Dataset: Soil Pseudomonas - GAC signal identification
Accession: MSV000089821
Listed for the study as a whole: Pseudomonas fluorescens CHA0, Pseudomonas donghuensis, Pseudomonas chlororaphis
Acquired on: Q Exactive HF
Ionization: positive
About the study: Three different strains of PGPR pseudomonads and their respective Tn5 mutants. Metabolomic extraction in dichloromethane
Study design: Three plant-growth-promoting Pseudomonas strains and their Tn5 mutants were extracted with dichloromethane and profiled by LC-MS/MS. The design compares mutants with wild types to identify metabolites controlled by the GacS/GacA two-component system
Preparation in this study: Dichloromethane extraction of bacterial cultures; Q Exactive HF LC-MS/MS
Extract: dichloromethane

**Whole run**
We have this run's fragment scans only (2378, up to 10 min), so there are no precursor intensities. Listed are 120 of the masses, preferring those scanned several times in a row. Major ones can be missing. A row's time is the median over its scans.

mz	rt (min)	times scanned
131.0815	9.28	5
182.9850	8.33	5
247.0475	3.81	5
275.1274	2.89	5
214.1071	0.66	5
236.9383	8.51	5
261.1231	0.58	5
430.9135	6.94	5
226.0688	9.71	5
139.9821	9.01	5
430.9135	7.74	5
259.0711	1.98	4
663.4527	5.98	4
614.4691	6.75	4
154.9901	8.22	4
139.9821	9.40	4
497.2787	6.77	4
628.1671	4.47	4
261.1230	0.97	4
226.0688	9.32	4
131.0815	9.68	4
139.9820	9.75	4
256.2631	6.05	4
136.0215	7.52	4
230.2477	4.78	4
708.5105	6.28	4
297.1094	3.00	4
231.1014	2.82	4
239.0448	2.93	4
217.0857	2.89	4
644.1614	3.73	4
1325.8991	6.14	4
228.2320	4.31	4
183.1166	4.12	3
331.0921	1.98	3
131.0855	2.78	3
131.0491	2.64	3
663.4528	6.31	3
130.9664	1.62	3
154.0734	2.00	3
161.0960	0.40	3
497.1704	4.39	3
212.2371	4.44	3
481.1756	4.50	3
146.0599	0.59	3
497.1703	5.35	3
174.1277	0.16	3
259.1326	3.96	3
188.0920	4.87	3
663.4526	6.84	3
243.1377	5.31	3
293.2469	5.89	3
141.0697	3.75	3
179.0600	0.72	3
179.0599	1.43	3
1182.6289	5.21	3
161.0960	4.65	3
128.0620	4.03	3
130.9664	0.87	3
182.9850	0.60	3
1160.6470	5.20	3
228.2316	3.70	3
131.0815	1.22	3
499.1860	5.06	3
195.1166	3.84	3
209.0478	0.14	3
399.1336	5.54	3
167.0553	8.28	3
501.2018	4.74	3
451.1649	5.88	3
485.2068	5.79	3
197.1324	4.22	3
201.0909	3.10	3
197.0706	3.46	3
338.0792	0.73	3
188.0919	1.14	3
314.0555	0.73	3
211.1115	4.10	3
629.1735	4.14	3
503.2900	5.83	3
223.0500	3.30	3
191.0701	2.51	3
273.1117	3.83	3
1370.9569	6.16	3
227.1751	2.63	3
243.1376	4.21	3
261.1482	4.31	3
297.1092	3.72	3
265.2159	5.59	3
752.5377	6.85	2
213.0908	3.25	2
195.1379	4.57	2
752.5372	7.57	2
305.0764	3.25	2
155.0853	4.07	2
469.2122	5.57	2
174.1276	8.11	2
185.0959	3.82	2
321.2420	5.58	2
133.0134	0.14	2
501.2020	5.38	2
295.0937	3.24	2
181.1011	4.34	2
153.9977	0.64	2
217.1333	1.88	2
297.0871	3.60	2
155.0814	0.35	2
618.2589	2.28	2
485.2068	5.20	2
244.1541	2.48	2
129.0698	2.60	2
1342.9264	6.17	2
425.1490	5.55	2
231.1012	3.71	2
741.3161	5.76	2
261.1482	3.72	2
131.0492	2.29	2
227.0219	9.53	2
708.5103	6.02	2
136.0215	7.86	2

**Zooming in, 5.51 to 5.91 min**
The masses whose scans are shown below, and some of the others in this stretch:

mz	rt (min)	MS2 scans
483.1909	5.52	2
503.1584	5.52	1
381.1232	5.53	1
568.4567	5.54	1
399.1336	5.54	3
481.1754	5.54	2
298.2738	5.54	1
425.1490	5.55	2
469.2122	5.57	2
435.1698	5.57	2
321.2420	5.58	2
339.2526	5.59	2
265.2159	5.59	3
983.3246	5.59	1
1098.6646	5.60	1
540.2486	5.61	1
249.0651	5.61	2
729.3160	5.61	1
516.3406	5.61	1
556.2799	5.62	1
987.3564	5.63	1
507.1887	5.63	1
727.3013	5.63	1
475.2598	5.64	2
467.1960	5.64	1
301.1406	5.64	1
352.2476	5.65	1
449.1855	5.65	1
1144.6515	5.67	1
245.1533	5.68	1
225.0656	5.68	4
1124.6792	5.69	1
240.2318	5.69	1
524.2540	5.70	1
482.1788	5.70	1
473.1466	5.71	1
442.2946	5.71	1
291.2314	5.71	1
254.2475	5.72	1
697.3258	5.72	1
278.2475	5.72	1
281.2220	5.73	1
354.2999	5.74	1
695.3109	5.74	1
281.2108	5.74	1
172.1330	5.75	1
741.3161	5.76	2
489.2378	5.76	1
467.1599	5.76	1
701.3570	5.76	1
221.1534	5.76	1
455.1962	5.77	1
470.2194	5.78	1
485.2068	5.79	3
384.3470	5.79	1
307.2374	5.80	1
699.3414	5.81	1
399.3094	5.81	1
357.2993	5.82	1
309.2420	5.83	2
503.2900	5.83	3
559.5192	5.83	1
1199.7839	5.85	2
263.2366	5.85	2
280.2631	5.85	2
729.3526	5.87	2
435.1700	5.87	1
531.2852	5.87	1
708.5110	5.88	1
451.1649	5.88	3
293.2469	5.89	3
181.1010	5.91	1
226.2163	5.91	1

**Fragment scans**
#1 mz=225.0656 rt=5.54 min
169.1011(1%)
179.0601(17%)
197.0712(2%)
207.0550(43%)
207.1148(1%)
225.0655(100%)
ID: Ion formula C13H9N2O2+; adduct and structure open. (p = 1.00). Likely class: Diazanaphthalenes.
Fragment ions:
- 225.0655 C13H9N2O2+ (precursor)
- 207.0550 C13H7N2O+ (H2O lost)
- 197.0712 C12H9N2O+ (CO lost)
- 179.0601 C12H7N2+ (CH2O2 lost)

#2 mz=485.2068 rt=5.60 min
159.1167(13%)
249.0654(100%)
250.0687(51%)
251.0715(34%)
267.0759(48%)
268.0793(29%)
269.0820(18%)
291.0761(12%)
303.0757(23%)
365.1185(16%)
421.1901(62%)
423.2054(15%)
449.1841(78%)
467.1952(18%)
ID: C29H29N2O5+; most likely C29H28N2O5 as [M+H]+. No structure assigned.

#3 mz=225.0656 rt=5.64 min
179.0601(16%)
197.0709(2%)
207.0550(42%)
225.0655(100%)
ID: Ion formula C13H9N2O2+; adduct and structure open. (p = 1.00).
Fragment ions:
- 225.0655 C13H9N2O2+ (precursor)
- 207.0550 C13H7N2O+ (H2O lost)
- 179.0601 C12H7N2+ (CH2O2 lost)

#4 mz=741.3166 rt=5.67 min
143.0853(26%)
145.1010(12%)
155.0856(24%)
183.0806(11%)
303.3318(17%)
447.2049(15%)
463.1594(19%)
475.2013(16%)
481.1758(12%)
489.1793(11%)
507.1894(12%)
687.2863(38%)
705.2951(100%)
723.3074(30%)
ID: Formula only (level 4): C40H47F3N2O6S, [M+H]+.
Fragment ions:
- 723.3074 C40H46F3N2O5S+ (H2O lost)
- 705.2951 C40H45F2NO6S+•
- 687.2863 C40H42F3N2O3S+ (3 H2O lost)
- 507.1894 C29H26F3N2O3+
- 489.1793 C29H24F3N2O2+
- 475.2013 C29H29F2N2S+
- 463.1594 C24H28FO6S+
- 447.2049 C28H26F3N2+
- 155.0856 C12H11+
- 145.1010 C11H13+
- 143.0853 C11H11+

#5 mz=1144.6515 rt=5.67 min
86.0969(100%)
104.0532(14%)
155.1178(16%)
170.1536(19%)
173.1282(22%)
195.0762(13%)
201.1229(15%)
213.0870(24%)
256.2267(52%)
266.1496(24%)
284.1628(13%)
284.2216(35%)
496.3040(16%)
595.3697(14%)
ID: Fragments with one fitting formula: 173.1282 C8H17N2O2+, 155.1178 C8H15N2O+, 86.0969 C5H12N+. Often a marker: 86.0969 (leucine or isoleucine immonium); isomers are possible. No confident formula. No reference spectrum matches.

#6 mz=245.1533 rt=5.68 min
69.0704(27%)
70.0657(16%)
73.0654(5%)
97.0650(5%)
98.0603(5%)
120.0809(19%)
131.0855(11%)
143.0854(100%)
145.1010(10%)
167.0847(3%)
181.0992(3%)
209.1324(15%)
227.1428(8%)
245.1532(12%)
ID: Neutral losses: 2 H2O to 209.1324. Fragments with one fitting formula: 145.1010 C11H13+, 143.0854 C11H11+, 131.0855 C10H11+, 97.0650 C6H9O+, 70.0657 C4H8N+. Often a marker: 70.0657 (proline immonium); isomers are possible. No confident formula. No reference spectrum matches.

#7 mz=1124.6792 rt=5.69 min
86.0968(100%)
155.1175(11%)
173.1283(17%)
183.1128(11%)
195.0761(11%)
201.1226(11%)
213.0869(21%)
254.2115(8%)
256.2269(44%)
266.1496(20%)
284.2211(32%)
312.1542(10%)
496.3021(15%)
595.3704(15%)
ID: Fragments with one fitting formula: 173.1283 C8H17N2O2+, 86.0968 C5H12N+. Often a marker: 86.0968 (leucine or isoleucine immonium); isomers are possible. No confident formula. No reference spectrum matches.

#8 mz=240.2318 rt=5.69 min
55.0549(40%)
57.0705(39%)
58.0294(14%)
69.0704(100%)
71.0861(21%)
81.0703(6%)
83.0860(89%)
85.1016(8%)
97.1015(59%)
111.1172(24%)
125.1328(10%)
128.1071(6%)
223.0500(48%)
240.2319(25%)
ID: C15H30NO+; most likely C15H29NO as [M+H]+. No structure assigned. (p = 0.96).
Fragment ions:
- 240.2319 C15H30NO+ (precursor)
- 128.1071 C7H14NO+
- 125.1328 C9H17+
- 111.1172 C8H15+
- 97.1015 C7H13+
- 85.1016 C6H13+
- 83.0860 C6H11+
- 81.0703 C6H9+
- 71.0861 C5H11+
- 69.0704 C5H9+
- 58.0294 C2H4NO+
- 57.0705 C4H9+
- 55.0549 C4H7+
Candidates for C15H29NO [M+H]+, with the chance of each:
- N-[(E)-tetradec-2-enyl]formamide, CCCCCCCCCCCC=CCNC=O: 0.19
- none of these: 0.81

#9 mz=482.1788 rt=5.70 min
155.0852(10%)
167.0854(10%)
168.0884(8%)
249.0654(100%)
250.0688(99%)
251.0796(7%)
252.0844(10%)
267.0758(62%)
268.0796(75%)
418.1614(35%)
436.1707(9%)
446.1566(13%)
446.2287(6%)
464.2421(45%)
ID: Tentative composition C29H25N2O5+. The selected precursor is its M+1 isotope peak.

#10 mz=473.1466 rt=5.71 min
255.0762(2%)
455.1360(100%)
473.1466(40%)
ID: C28H22N2NaO4+; most likely C28H22N2O4 as [M+Na]+. No structure assigned. Another ion of the same compound would help confirm this. (p = 0.72).
Fragment ions:
- 473.1466 C28H22N2NaO4+ (precursor)
- 455.1360 C28H20N2NaO3+ (H2O lost)

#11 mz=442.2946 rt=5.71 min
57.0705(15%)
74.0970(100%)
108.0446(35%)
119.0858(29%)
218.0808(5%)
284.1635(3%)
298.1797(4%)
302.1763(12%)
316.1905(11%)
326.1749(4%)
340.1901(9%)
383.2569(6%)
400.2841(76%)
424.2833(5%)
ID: C27H40NO4+ fits the precursor's mass; [M+H]+ of C27H39NO4. Structure not assigned.
Fragment ions:
- 400.2841 C25H38NO3+ (C2H2O lost)
- 340.1901 C21H26NO3+
- 326.1749 C20H24NO3+
- 316.1905 C19H26NO3+
- 302.1763 C18H24NO3+
- 298.1797 C19H24NO2+
- 218.0808 C12H12NO3+
- 119.0858 C9H11+
- 108.0446 C6H6NO+
- 74.0970 C4H12N+
- 57.0705 C4H9+

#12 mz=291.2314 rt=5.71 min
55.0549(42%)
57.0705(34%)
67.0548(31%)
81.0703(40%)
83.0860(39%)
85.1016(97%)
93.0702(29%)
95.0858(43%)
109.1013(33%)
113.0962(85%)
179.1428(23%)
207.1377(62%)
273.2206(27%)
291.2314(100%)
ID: Ion formula C19H31O2+; adduct and structure open. (p = 1.00).
Fragment ions:
- 291.2314 C19H31O2+ (precursor)
- 273.2206 C19H29O+ (H2O lost)
- 207.1377 C13H19O2+ (C6H12 lost)
- 179.1428 C12H19O+
- 113.0962 C7H13O+
- 109.1013 C8H13+
- 95.0858 C7H11+
- 93.0702 C7H9+
- 85.1016 C6H13+
- 83.0860 C6H11+
- 81.0703 C6H9+
- 67.0548 C5H7+
- 57.0705 C4H9+
- 55.0549 C4H7+

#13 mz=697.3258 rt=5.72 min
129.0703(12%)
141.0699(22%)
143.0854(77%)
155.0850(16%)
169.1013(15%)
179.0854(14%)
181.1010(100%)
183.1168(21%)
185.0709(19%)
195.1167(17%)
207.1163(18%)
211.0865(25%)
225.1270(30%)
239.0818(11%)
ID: Fragments with one fitting formula: 169.1013 C13H13+, 143.0854 C11H11+, 141.0699 C11H9+, 129.0703 C10H9+. No confident formula. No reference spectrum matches.

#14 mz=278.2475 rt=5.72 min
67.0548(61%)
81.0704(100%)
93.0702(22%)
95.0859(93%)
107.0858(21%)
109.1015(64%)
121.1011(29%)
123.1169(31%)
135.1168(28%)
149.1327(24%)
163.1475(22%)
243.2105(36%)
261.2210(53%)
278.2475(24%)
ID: Ion formula C18H32NO+; adduct and structure open. (p = 0.98).
Fragment ions:
- 278.2475 C18H32NO+ (precursor)
- 261.2210 C18H29O+ (NH3 lost)
- 243.2105 C18H27+ (H2O + NH3 lost)
- 163.1475 C12H19+
- 149.1327 C11H17+
- 135.1168 C10H15+
- 123.1169 C9H15+
- 121.1011 C9H13+
- 109.1015 C8H13+
- 107.0858 C8H11+
- 95.0859 C7H11+
- 93.0702 C7H9+
- 81.0704 C6H9+
- 67.0548 C5H7+

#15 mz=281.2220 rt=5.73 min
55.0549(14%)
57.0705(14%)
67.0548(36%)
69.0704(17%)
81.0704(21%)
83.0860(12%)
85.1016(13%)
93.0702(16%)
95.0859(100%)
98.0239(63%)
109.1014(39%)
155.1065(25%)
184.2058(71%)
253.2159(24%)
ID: Tentative composition C16H29N2O2+. (p = 0.53).
Fragment ions:
- 184.2058 C12H26N+ (C4H3NO2 lost)
- 155.1065 C9H15O2+
- 109.1014 C8H13+
- 98.0239 C4H4NO2+
- 95.0859 C7H11+
- 93.0702 C7H9+
- 85.1016 C6H13+
- 83.0860 C6H11+
- 81.0704 C6H9+
- 69.0704 C5H9+
- 67.0548 C5H7+
- 57.0705 C4H9+
- 55.0549 C4H7+

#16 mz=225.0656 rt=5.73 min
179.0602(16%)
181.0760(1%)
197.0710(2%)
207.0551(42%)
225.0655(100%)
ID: Likely phenazine-1-carboxylic acid, O=C(O)c1cccc2nc3ccccc3nc12 (C13H8N2O2, [M+H]+). (p = 0.90).
Fragment ions:
- 225.0655 C13H9N2O2+ (precursor)
- 207.0551 C13H7N2O+ (H2O lost)
- 197.0710 C12H9N2O+ (CO lost)
- 179.0602 C12H7N2+ (CH2O2 lost)
Candidates for C13H8N2O2 [M+H]+, with the chance of each:
- phenazine-1-carboxylic acid, O=C(O)c1cccc2nc3ccccc3nc12: 0.90
- none of these: 0.10

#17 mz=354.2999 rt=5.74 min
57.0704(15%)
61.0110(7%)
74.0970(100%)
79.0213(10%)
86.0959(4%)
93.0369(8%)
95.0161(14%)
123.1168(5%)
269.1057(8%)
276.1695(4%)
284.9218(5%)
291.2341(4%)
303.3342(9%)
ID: Tentative composition C21H40NO3+. (p = 0.87).
Fragment ions:
- 123.1168 C9H15+
- 86.0959 C5H12N+
- 74.0970 C4H12N+
- 57.0704 C4H9+

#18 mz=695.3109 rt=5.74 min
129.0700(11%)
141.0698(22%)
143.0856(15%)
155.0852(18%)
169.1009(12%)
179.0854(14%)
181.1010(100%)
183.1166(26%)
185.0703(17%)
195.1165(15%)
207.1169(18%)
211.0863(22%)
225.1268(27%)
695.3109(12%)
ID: Fragments with one fitting formula: 169.1009 C13H13+, 155.0852 C12H11+, 143.0856 C11H11+, 141.0698 C11H9+, 129.0700 C10H9+. No confident formula. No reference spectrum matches.

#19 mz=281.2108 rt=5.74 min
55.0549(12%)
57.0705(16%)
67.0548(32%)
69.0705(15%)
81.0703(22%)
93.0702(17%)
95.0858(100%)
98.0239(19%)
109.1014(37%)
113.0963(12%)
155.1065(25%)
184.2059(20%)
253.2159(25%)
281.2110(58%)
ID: Ion formula C17H29O3+; adduct and structure open. (p = 0.96).
Fragment ions:
- 281.2110 C17H29O3+ (precursor)
- 253.2159 C16H29O2+ (CO lost)
- 155.1065 C9H15O2+
- 113.0963 C7H13O+
- 109.1014 C8H13+
- 95.0858 C7H11+
- 93.0702 C7H9+
- 81.0703 C6H9+
- 69.0705 C5H9+
- 67.0548 C5H7+
- 57.0705 C4H9+
- 55.0549 C4H7+

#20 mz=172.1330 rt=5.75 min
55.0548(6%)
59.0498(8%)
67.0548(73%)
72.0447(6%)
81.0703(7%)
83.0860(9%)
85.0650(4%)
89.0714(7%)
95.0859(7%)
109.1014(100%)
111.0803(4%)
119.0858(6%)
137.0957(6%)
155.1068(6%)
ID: Ion formula C9H18NO2+; adduct and structure open. (p = 1.00).
Fragment ions:
- 155.1068 C9H15O2+ (NH3 lost)
- 137.0957 C9H13O+ (H2O + NH3 lost)
- 119.0858 C9H11+ (2 H2O + NH3 lost)
- 111.0803 C7H11O+ (C2H7NO lost)
- 109.1014 C8H13+ (CH5NO2 lost)
- 95.0859 C7H11+ (C2H7NO2 lost)
- 83.0860 C6H11+ (C3H7NO2 lost)
- 81.0703 C6H9+ (C3H9NO2 lost)
- 67.0548 C5H7+
- 59.0498 C3H7O+
- 55.0548 C4H7+

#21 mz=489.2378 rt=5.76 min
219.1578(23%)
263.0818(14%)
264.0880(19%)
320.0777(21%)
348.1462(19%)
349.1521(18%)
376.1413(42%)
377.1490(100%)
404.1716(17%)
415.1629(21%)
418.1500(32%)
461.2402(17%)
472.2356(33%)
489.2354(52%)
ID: No confident formula. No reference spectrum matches.

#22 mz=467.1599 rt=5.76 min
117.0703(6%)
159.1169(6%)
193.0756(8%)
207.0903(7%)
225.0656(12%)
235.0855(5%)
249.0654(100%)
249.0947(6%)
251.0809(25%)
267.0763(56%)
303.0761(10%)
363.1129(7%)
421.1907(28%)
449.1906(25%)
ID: Fragments with one fitting formula: 159.1169 C12H15+, 117.0703 C9H9+. No confident formula. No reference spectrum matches.

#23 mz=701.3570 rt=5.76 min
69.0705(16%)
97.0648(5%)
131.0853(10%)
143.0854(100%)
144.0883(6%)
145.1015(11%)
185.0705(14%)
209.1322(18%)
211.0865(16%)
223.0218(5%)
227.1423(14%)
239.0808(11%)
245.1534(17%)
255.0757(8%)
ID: Fragments with one fitting formula: 145.1015 C11H13+, 143.0854 C11H11+, 131.0853 C10H11+, 97.0648 C6H9O+. No confident formula. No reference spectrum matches.

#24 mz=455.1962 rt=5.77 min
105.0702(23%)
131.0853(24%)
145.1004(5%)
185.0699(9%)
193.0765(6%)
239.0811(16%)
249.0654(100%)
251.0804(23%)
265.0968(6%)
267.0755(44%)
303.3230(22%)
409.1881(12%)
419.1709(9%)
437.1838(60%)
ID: Tentative composition C28H27N2O4+. (p = 0.64).
Fragment ions:
- 265.0968 C16H13N2O2+
- 249.0654 C15H9N2O2+
- 239.0811 C14H11N2O2+
- 193.0765 C13H9N2+
- 145.1004 C11H13+
- 131.0853 C10H11+
- 105.0702 C8H9+

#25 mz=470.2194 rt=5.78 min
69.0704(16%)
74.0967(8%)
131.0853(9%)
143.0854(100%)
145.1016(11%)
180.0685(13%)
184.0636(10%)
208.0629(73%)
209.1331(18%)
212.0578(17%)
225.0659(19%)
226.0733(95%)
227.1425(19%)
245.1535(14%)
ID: Fragments with one fitting formula: 145.1016 C11H13+, 143.0854 C11H11+, 131.0853 C10H11+, 74.0967 C4H12N+. No confident formula. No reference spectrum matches.

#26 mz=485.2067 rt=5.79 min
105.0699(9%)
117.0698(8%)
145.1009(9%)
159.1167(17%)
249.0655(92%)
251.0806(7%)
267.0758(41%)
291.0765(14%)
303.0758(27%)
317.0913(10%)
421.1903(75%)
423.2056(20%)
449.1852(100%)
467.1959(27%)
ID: C29H29N2O5+; most likely C29H28N2O5 as [M+H]+. No structure assigned. (p = 0.96).
Fragment ions:
- 467.1959 C29H27N2O4+ (H2O lost)
- 449.1852 C29H25N2O3+ (2 H2O lost)
- 421.1903 C28H25N2O2+ (CH2O2 + H2O lost)
- 303.0758 C18H11N2O3+
- 291.0765 C17H11N2O3+
- 267.0758 C15H11N2O3+
- 249.0655 C15H9N2O2+
- 159.1167 C12H15+
- 145.1009 C11H13+
- 117.0698 C9H9+
- 105.0699 C8H9+

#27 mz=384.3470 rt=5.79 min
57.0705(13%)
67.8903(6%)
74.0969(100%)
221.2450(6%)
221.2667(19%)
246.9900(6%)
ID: Ion formula C23H46NO3+; adduct and structure open. (p = 0.96).
Fragment ions:
- 74.0969 C4H12N+
- 57.0705 C4H9+

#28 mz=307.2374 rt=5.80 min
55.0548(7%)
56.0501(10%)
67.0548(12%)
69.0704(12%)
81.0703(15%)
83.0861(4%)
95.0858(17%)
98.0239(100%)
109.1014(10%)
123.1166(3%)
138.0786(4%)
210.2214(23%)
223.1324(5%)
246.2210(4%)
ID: C18H31N2O2+ fits the precursor's mass; [M+H]+ of C18H30N2O2. Structure not assigned.
Fragment ions:
- 246.2210 C17H28N+ (CH3NO2 lost)
- 210.2214 C14H28N+ (C4H3NO2 lost)
- 109.1014 C8H13+
- 98.0239 C4H4NO2+
- 95.0858 C7H11+
- 83.0861 C6H11+
- 81.0703 C6H9+
- 69.0704 C5H9+
- 67.0548 C5H7+
- 56.0501 C3H6N+
- 55.0548 C4H7+

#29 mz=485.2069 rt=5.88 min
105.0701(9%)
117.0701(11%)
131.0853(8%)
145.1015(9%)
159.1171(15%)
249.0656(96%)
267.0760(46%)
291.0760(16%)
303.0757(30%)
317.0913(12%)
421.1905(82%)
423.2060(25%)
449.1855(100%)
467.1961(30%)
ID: C29H29N2O5+; most likely C29H28N2O5 as [M+H]+. No structure assigned. (p = 0.96). Likely class: Diazanaphthalenes.
Fragment ions:
- 467.1961 C29H27N2O4+ (H2O lost)
- 449.1855 C29H25N2O3+ (2 H2O lost)
- 423.2060 C28H27N2O2+ (CH2O3 lost)
- 421.1905 C28H25N2O2+ (CH2O2 + H2O lost)
- 291.0760 C17H11N2O3+
- 267.0760 C15H11N2O3+
- 249.0656 C15H9N2O2+
- 159.1171 C12H15+
- 145.1015 C11H13+
- 131.0853 C10H11+
- 117.0701 C9H9+
- 105.0701 C8H9+

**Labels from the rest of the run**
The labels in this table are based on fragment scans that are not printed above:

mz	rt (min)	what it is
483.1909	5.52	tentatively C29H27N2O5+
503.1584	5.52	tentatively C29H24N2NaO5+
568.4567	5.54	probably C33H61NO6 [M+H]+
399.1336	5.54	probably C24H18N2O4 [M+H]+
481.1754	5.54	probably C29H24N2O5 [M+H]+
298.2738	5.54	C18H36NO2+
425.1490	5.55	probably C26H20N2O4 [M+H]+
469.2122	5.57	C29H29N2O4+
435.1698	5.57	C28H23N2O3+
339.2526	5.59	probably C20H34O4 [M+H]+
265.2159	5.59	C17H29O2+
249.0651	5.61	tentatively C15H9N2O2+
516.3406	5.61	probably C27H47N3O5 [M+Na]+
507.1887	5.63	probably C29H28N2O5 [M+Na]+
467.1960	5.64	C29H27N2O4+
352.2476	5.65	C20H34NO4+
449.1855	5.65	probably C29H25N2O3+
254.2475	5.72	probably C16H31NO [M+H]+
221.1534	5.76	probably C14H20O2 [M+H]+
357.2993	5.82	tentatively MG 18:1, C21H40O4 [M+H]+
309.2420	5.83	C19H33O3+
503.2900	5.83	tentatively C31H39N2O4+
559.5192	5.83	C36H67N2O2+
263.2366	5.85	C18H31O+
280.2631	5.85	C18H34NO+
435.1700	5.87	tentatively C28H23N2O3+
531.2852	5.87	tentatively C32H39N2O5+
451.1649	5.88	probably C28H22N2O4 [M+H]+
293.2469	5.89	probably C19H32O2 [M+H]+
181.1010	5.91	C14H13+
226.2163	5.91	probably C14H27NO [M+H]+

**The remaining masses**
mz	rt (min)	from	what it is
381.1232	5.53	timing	probably [M+H-H2O]+ of the molecule that gives 399.1336 (C24H18N2O4)
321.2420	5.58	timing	probably [M+H-H2O]+ of the molecule that gives 339.2526 (C20H34O4)
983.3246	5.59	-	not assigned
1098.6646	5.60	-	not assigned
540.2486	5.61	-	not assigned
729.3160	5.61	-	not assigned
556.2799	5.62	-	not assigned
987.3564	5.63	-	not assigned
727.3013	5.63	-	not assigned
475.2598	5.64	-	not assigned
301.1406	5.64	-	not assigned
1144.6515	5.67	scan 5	not assigned
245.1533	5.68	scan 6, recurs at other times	not assigned (perhaps background, or a peak's tail)
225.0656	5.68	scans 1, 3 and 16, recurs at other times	likely phenazine-1-carboxylic acid, C13H8N2O2 [M+H]+ (perhaps background, or a peak's tail)
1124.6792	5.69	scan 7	not assigned
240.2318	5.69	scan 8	probably C15H29NO [M+H]+
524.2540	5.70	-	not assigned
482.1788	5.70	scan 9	perhaps an isotope peak of C29H25N2O5+
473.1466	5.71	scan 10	probably C28H22N2O4 [M+Na]+
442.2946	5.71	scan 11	probably C27H39NO4 [M+H]+
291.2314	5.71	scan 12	C19H31O2+
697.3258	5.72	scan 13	not assigned
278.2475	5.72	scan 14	C18H32NO+
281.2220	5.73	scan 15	tentatively C16H29N2O2+
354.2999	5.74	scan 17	tentatively C21H40NO3+
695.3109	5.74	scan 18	not assigned
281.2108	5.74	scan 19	C17H29O3+
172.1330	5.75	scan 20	C9H18NO2+
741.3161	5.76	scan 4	probably C40H47F3N2O6S [M+H]+
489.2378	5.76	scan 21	not assigned
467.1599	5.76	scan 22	not assigned
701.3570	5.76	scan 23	not assigned
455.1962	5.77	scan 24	tentatively C28H27N2O4+
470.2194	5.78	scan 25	not assigned
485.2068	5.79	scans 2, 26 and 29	probably C29H28N2O5 [M+H]+
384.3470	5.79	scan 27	C23H46NO3+
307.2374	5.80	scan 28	probably C18H30N2O2 [M+H]+
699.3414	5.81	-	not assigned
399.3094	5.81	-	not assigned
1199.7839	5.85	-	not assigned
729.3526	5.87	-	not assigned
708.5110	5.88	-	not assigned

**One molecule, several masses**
- At 5.54 min, 2 masses probably come from one molecule, C24H18N2O4: 399.1336 [M+H]+ and 381.1232 [M+H-H2O]+.
- At 5.59 min, 2 masses probably come from one molecule, C20H34O4: 339.2526 [M+H]+ and 321.2420 [M+H-H2O]+.